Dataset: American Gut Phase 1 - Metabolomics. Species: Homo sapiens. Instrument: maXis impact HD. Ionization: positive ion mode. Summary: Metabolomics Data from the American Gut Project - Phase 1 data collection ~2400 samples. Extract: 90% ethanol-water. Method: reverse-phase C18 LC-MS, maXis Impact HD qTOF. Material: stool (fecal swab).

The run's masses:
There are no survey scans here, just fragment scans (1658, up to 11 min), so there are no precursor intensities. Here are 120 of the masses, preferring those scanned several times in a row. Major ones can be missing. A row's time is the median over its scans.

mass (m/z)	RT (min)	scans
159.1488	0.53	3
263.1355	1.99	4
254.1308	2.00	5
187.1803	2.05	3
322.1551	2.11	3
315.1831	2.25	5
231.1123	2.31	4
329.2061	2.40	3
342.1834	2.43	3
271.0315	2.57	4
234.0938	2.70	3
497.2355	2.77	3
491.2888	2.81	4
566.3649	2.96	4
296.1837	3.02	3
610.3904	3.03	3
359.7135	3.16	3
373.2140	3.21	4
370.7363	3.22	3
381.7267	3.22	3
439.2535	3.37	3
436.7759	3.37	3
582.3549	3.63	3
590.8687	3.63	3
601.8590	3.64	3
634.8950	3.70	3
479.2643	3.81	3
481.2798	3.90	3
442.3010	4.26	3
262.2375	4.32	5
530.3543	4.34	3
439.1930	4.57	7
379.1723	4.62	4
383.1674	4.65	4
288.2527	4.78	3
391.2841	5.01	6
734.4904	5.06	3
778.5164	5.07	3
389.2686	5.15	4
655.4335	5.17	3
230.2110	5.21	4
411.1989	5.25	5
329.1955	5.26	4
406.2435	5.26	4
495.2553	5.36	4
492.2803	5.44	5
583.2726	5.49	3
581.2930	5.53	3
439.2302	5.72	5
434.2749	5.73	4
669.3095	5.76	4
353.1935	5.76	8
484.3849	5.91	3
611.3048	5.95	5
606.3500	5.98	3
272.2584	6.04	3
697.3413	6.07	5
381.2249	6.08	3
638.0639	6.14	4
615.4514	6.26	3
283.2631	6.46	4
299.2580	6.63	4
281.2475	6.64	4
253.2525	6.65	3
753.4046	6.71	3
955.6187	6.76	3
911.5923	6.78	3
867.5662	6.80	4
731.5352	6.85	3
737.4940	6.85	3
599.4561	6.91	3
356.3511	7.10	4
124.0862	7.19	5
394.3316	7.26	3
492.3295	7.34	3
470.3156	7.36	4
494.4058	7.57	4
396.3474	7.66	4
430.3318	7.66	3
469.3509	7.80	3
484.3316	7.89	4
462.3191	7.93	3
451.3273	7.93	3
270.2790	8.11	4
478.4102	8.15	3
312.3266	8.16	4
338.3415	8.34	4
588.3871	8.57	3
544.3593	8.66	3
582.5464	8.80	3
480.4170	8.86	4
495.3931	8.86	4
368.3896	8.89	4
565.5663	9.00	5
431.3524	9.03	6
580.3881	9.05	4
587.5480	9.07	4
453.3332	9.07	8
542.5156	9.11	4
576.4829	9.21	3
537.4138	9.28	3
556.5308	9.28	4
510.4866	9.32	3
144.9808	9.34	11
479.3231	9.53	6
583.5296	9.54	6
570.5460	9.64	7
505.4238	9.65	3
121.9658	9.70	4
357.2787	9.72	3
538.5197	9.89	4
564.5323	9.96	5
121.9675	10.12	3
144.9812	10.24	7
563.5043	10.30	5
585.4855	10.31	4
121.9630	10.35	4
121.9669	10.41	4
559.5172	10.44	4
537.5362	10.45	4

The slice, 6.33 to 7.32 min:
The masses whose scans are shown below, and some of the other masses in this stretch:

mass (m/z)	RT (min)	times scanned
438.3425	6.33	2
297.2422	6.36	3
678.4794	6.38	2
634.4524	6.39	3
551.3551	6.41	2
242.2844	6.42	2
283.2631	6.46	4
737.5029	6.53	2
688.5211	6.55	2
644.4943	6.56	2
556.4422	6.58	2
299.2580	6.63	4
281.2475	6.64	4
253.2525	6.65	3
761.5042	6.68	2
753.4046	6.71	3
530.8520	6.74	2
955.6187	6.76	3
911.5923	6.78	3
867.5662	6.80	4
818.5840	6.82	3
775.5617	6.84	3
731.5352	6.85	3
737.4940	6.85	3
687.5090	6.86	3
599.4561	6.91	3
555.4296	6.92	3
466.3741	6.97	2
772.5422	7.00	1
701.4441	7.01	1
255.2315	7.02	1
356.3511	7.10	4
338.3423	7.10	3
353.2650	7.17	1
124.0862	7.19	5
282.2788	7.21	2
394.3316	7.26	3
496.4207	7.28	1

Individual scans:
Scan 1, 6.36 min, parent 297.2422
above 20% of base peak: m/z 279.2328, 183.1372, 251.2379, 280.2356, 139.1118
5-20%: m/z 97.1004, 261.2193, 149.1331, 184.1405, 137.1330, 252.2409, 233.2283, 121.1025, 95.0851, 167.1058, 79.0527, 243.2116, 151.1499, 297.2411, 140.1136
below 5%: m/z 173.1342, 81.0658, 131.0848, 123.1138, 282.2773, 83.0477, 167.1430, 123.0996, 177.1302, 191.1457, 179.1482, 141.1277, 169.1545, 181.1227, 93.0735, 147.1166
The ion is C18H33O3+. Confidence 1.00.
Peak formulas, by exact mass: 95.0851 C7H11+; 97.1004 C7H13+; 131.0848 C10H11+; 137.1330 C10H17+; 139.1118 C9H15O+; 149.1331 C11H17+; 167.1058 C10H15O2+; 183.1372 C11H19O2+; 243.2116 C18H27+ (loss of 3 H2O); 251.2379 C17H31O+ (loss of CH2O2); 261.2193 C18H29O+ (loss of 2 H2O); 279.2328 C18H31O2+ (loss of H2O); 297.2411 C18H33O3+ (precursor)

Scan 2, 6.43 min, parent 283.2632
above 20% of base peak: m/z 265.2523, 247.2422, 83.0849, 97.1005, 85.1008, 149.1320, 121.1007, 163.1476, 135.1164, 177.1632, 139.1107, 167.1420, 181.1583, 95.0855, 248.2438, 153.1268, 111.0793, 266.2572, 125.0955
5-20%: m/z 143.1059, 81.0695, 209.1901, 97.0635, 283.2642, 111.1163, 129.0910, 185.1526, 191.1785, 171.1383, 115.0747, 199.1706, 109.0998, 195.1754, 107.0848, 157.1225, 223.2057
The ion is C18H35O2+. Confidence 1.00.
Peak formulas, by exact mass: 81.0695 C6H9+; 83.0849 C6H11+; 85.1008 C6H13+; 95.0855 C7H11+; 97.1005 C7H13+; 107.0848 C8H11+; 111.0793 C7H11O+; 111.1163 C8H15+; 115.0747 C6H11O2+; 121.1007 C9H13+; 125.0955 C8H13O+; 129.0910 C7H13O2+; 135.1164 C10H15+; 139.1107 C9H15O+; 143.1059 C8H15O2+; 149.1320 C11H17+; 153.1268 C10H17O+; 157.1225 C9H17O2+; 167.1420 C11H19O+; 171.1383 C10H19O2+; 181.1583 C12H21O+; 185.1526 C11H21O2+ (loss of C7H14); 209.1901 C14H25O+ (loss of C4H10O); 223.2057 C15H27O+ (loss of C3H8O); 247.2422 C18H31+ (loss of 2 H2O); 265.2523 C18H33O+ (loss of H2O); 283.2642 C18H35O2+ (precursor)

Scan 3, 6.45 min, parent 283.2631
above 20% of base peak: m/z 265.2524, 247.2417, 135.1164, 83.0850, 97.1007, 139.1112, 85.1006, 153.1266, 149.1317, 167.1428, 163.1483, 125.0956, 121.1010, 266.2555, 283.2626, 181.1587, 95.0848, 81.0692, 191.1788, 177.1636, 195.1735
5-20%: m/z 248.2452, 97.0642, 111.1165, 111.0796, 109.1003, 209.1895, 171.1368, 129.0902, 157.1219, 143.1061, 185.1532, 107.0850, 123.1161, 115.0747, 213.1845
The ion is C18H35O2+. Confidence 1.00.
Peak formulas, by exact mass: 81.0692 C6H9+; 83.0850 C6H11+; 85.1006 C6H13+; 95.0848 C7H11+; 97.0642 C6H9O+; 97.1007 C7H13+; 107.0850 C8H11+; 109.1003 C8H13+; 111.0796 C7H11O+; 111.1165 C8H15+; 115.0747 C6H11O2+; 121.1010 C9H13+; 123.1161 C9H15+; 125.0956 C8H13O+; 129.0902 C7H13O2+; 135.1164 C10H15+; 139.1112 C9H15O+; 143.1061 C8H15O2+; 149.1317 C11H17+; 153.1266 C10H17O+; 157.1219 C9H17O2+; 167.1428 C11H19O+; 171.1368 C10H19O2+; 181.1587 C12H21O+; 185.1532 C11H21O2+ (loss of C7H14); 195.1735 C13H23O+ (loss of C5H12O); 209.1895 C14H25O+ (loss of C4H10O); 213.1845 C13H25O2+ (loss of C5H10); 247.2417 C18H31+ (loss of 2 H2O); 265.2524 C18H33O+ (loss of H2O); 283.2626 C18H35O2+ (precursor)

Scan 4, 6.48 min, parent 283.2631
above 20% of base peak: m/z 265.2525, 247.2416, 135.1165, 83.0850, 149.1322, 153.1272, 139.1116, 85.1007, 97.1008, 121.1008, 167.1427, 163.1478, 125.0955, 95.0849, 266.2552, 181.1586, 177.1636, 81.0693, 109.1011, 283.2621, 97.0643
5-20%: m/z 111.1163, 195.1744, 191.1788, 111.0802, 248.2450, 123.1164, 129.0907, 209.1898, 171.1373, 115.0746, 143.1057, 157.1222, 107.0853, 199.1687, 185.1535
The ion is C18H35O2+. Confidence 1.00.
Peak formulas, by exact mass: 81.0693 C6H9+; 83.0850 C6H11+; 85.1007 C6H13+; 95.0849 C7H11+; 97.0643 C6H9O+; 97.1008 C7H13+; 107.0853 C8H11+; 109.1011 C8H13+; 111.0802 C7H11O+; 111.1163 C8H15+; 115.0746 C6H11O2+; 121.1008 C9H13+; 123.1164 C9H15+; 125.0955 C8H13O+; 129.0907 C7H13O2+; 135.1165 C10H15+; 139.1116 C9H15O+; 143.1057 C8H15O2+; 149.1322 C11H17+; 153.1272 C10H17O+; 157.1222 C9H17O2+; 167.1427 C11H19O+; 171.1373 C10H19O2+; 181.1586 C12H21O+; 185.1535 C11H21O2+ (loss of C7H14); 195.1744 C13H23O+ (loss of C5H12O); 199.1687 C12H23O2+ (loss of C6H12); 209.1898 C14H25O+ (loss of C4H10O); 247.2416 C18H31+ (loss of 2 H2O); 265.2525 C18H33O+ (loss of H2O); 283.2621 C18H35O2+ (precursor)

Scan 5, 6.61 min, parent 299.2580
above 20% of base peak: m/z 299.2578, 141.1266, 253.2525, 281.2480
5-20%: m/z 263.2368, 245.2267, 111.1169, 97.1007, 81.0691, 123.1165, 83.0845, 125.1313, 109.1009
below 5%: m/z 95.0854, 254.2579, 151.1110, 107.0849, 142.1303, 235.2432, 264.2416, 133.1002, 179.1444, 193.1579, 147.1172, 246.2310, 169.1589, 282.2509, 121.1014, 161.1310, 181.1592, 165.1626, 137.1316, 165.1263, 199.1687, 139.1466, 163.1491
The ion is C18H35O3+. Confidence 1.00.
Peak formulas, by exact mass: 81.0691 C6H9+; 83.0845 C6H11+; 95.0854 C7H11+; 97.1007 C7H13+; 107.0849 C8H11+; 109.1009 C8H13+; 111.1169 C8H15+; 121.1014 C9H13+; 123.1165 C9H15+; 125.1313 C9H17+; 133.1002 C10H13+; 137.1316 C10H17+; 141.1266 C9H17O+; 147.1172 C11H15+; 151.1110 C10H15O+; 165.1626 C12H21+; 169.1589 C11H21O+; 181.1592 C12H21O+; 199.1687 C12H23O2+; 245.2267 C18H29+ (loss of 3 H2O); 253.2525 C17H33O+ (loss of CH2O2); 263.2368 C18H31O+ (loss of 2 H2O); 281.2480 C18H33O2+ (loss of H2O); 299.2578 C18H35O3+ (precursor)

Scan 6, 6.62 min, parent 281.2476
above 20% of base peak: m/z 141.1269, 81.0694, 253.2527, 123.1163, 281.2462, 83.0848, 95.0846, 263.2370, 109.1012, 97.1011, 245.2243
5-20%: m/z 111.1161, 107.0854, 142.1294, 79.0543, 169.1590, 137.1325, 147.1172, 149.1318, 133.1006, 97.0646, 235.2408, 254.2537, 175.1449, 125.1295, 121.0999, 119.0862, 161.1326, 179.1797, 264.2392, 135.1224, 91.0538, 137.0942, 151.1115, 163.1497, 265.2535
The ion is C18H33O2+. Confidence 1.00.
Peak formulas, by exact mass: 79.0543 C6H7+; 81.0694 C6H9+; 83.0848 C6H11+; 91.0538 C7H7+; 95.0846 C7H11+; 97.0646 C6H9O+; 97.1011 C7H13+; 107.0854 C8H11+; 109.1012 C8H13+; 111.1161 C8H15+; 119.0862 C9H11+; 123.1163 C9H15+; 133.1006 C10H13+; 137.1325 C10H17+; 141.1269 C9H17O+; 147.1172 C11H15+; 149.1318 C11H17+; 151.1115 C10H15O+; 169.1590 C11H21O+; 179.1797 C13H23+; 235.2408 C17H31+ (loss of CH2O2); 245.2243 C18H29+ (loss of 2 H2O); 253.2527 C17H33O+ (loss of CO); 263.2370 C18H31O+ (loss of H2O); 281.2462 C18H33O2+ (precursor)

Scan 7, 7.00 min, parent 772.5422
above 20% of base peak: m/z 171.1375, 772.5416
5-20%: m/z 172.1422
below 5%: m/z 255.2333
[M+NH4]+ of C38H74O14; a weak lead is CCCCCCCC(=O)OCCOCCOCCOCCOCCOCCOCCOCCOCCOCCOCCOC(=O)CCCCCCC or something close to it. A better scan would help confirm this. Confidence 0.52.
Peak formulas, by exact mass: 171.1375 C10H19O2+; 772.5416 C38H78NO14+ (precursor)
Chance of each structure for C38H74O14 [M+NH4]+: CCCCCCCC(=O)OCCOCCOCCOCCOCCOCCOCCOCCOCCOCCOCCOC(=O)CCCCCCC 0.23; CCCCCCCCCC(=O)OCCOCCOCCOCCOCCOCCOCCOCCOCCOCCOCCOC(=O)CCCCC 0.19; CCCCCCCC(=O)OCCOCCOCCOCCOCCOCCOCCOCCOCCOCCOCCOC(=O)C(CC)CCCC 0.11; CCCCC(CC)C(=O)OCCOCCOCCOCCOCCOCCOCCOCCOCCOCCOCCOC(=O)C(CC)CCCC 0.04; none of these 0.43

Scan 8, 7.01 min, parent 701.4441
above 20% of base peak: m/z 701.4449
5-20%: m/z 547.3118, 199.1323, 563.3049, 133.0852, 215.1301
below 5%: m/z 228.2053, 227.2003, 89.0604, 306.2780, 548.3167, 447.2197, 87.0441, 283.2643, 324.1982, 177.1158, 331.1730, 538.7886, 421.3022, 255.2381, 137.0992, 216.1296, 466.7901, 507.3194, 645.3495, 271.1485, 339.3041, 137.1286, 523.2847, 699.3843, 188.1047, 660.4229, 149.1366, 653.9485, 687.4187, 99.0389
Ion formula probably C35H66NaO12+. This ion alone may not settle the call.

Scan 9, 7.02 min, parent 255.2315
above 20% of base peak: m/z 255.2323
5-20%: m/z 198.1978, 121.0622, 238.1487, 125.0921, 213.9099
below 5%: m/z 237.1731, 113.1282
C16H31O2+; most likely C16H30O2 as [M+H]+. No structure assigned.

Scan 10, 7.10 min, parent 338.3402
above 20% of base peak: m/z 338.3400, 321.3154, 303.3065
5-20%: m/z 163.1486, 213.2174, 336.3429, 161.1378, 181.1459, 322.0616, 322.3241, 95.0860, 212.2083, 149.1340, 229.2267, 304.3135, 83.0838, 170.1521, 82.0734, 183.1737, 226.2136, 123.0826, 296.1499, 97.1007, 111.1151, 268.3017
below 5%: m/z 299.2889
Ion formula probably C22H44NO+.

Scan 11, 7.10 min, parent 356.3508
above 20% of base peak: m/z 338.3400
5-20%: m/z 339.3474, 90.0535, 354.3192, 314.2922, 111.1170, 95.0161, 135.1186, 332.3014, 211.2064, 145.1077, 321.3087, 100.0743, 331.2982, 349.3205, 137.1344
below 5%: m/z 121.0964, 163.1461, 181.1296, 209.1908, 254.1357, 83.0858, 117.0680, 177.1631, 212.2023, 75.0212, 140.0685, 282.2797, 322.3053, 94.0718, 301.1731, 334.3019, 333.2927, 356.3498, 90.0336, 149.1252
C22H46NO2+; most likely C22H45NO2 as [M+H]+. No structure assigned. Confidence 0.79.
Peak formulas, by exact mass: 83.0858 C6H11+; 111.1170 C8H15+; 177.1631 C13H21+; 211.2064 C14H27O+; 282.2797 C18H36NO+ (loss of C4H10O); 338.3400 C22H44NO+ (loss of H2O); 356.3498 C22H46NO2+ (precursor)

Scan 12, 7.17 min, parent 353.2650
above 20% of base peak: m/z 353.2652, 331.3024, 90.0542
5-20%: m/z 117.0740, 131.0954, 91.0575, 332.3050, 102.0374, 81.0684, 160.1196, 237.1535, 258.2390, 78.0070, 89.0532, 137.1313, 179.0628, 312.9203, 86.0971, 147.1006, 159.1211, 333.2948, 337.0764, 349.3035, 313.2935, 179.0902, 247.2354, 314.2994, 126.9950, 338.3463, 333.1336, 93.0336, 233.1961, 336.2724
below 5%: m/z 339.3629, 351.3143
Small ions: 93.0336 C6H5O+, 90.0542 C3H8NO2+, 86.0971 C5H12N+. Often a marker: 86.0971 (leucine or isoleucine immonium); isomers are possible.

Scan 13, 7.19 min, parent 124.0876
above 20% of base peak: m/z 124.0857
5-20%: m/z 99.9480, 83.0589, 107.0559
Ion formula probably C6H10N3+. A better scan would help confirm this.

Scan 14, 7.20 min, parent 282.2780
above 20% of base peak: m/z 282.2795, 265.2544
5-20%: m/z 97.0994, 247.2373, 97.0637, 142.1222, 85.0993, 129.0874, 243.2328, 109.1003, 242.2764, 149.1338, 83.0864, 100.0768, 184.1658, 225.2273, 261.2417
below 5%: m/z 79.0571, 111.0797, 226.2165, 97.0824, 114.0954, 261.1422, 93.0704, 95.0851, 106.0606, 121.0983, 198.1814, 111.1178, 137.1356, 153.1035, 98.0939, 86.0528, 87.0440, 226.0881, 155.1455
The ion is C18H36NO+.

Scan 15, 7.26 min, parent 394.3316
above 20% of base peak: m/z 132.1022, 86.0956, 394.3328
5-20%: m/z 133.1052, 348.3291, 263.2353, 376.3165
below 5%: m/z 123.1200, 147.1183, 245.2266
A weak lead: FA 18:2 amide of leucine, C24H43NO3, [M+H]+. Confidence 0.64.
Peak formulas, by exact mass: 86.0956 C5H12N+; 132.1022 C6H14NO2+; 263.2353 C18H31O+; 394.3328 C24H44NO3+ (precursor)

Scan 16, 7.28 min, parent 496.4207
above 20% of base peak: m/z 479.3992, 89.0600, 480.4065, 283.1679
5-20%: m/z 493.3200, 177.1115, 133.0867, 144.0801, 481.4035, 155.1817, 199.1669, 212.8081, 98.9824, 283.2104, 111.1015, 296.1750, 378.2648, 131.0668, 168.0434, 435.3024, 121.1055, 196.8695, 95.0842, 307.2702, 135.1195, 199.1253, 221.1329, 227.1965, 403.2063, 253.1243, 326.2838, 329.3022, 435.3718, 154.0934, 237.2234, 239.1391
Ion formula probably C26H58NO7+.

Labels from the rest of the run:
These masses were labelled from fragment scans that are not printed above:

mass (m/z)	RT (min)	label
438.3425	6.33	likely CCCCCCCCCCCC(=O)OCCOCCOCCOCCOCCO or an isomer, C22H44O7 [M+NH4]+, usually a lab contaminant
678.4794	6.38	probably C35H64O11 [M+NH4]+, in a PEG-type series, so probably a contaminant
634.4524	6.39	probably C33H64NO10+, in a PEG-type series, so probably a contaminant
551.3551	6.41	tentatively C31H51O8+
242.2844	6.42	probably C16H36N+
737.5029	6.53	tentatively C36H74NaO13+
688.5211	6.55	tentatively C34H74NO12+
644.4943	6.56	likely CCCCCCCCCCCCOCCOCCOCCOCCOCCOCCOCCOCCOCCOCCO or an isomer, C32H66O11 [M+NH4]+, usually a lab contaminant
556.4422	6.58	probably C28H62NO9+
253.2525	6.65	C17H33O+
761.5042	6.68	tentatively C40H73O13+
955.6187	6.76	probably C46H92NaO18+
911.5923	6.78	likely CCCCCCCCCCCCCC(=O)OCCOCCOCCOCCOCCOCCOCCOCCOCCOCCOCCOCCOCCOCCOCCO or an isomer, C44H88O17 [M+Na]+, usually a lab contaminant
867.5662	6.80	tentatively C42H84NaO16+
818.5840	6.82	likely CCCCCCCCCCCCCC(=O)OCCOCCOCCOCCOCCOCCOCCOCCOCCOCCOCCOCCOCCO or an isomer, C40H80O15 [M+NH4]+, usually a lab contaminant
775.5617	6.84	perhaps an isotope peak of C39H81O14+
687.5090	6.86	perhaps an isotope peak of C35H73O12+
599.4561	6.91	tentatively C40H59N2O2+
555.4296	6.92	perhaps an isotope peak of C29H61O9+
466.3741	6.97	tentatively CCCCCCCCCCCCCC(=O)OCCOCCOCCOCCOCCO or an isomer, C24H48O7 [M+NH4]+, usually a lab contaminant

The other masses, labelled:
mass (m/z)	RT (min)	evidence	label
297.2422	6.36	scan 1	C18H33O3+
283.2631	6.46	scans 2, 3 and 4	C18H35O2+
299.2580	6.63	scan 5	C18H35O3+
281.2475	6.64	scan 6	C18H33O2+
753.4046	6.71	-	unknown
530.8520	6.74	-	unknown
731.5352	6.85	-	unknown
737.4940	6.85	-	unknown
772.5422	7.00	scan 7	tentatively CCCCCCCC(=O)OCCOCCOCCOCCOCCOCCOCCOCCOCCOCCOCCOC(=O)CCCCCCC or an isomer, C38H74O14 [M+NH4]+, usually a lab contaminant
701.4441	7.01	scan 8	tentatively C35H66NaO12+
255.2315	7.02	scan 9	probably C16H30O2 [M+H]+
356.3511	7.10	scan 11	probably C22H45NO2 [M+H]+
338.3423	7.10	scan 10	tentatively C22H44NO+
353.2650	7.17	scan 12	unknown
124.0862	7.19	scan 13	tentatively C6H10N3+
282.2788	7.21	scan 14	probably C18H36NO+
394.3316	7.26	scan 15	tentatively FA 18:2 amide of leucine, C24H43NO3 [M+H]+
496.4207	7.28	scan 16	tentatively C26H58NO7+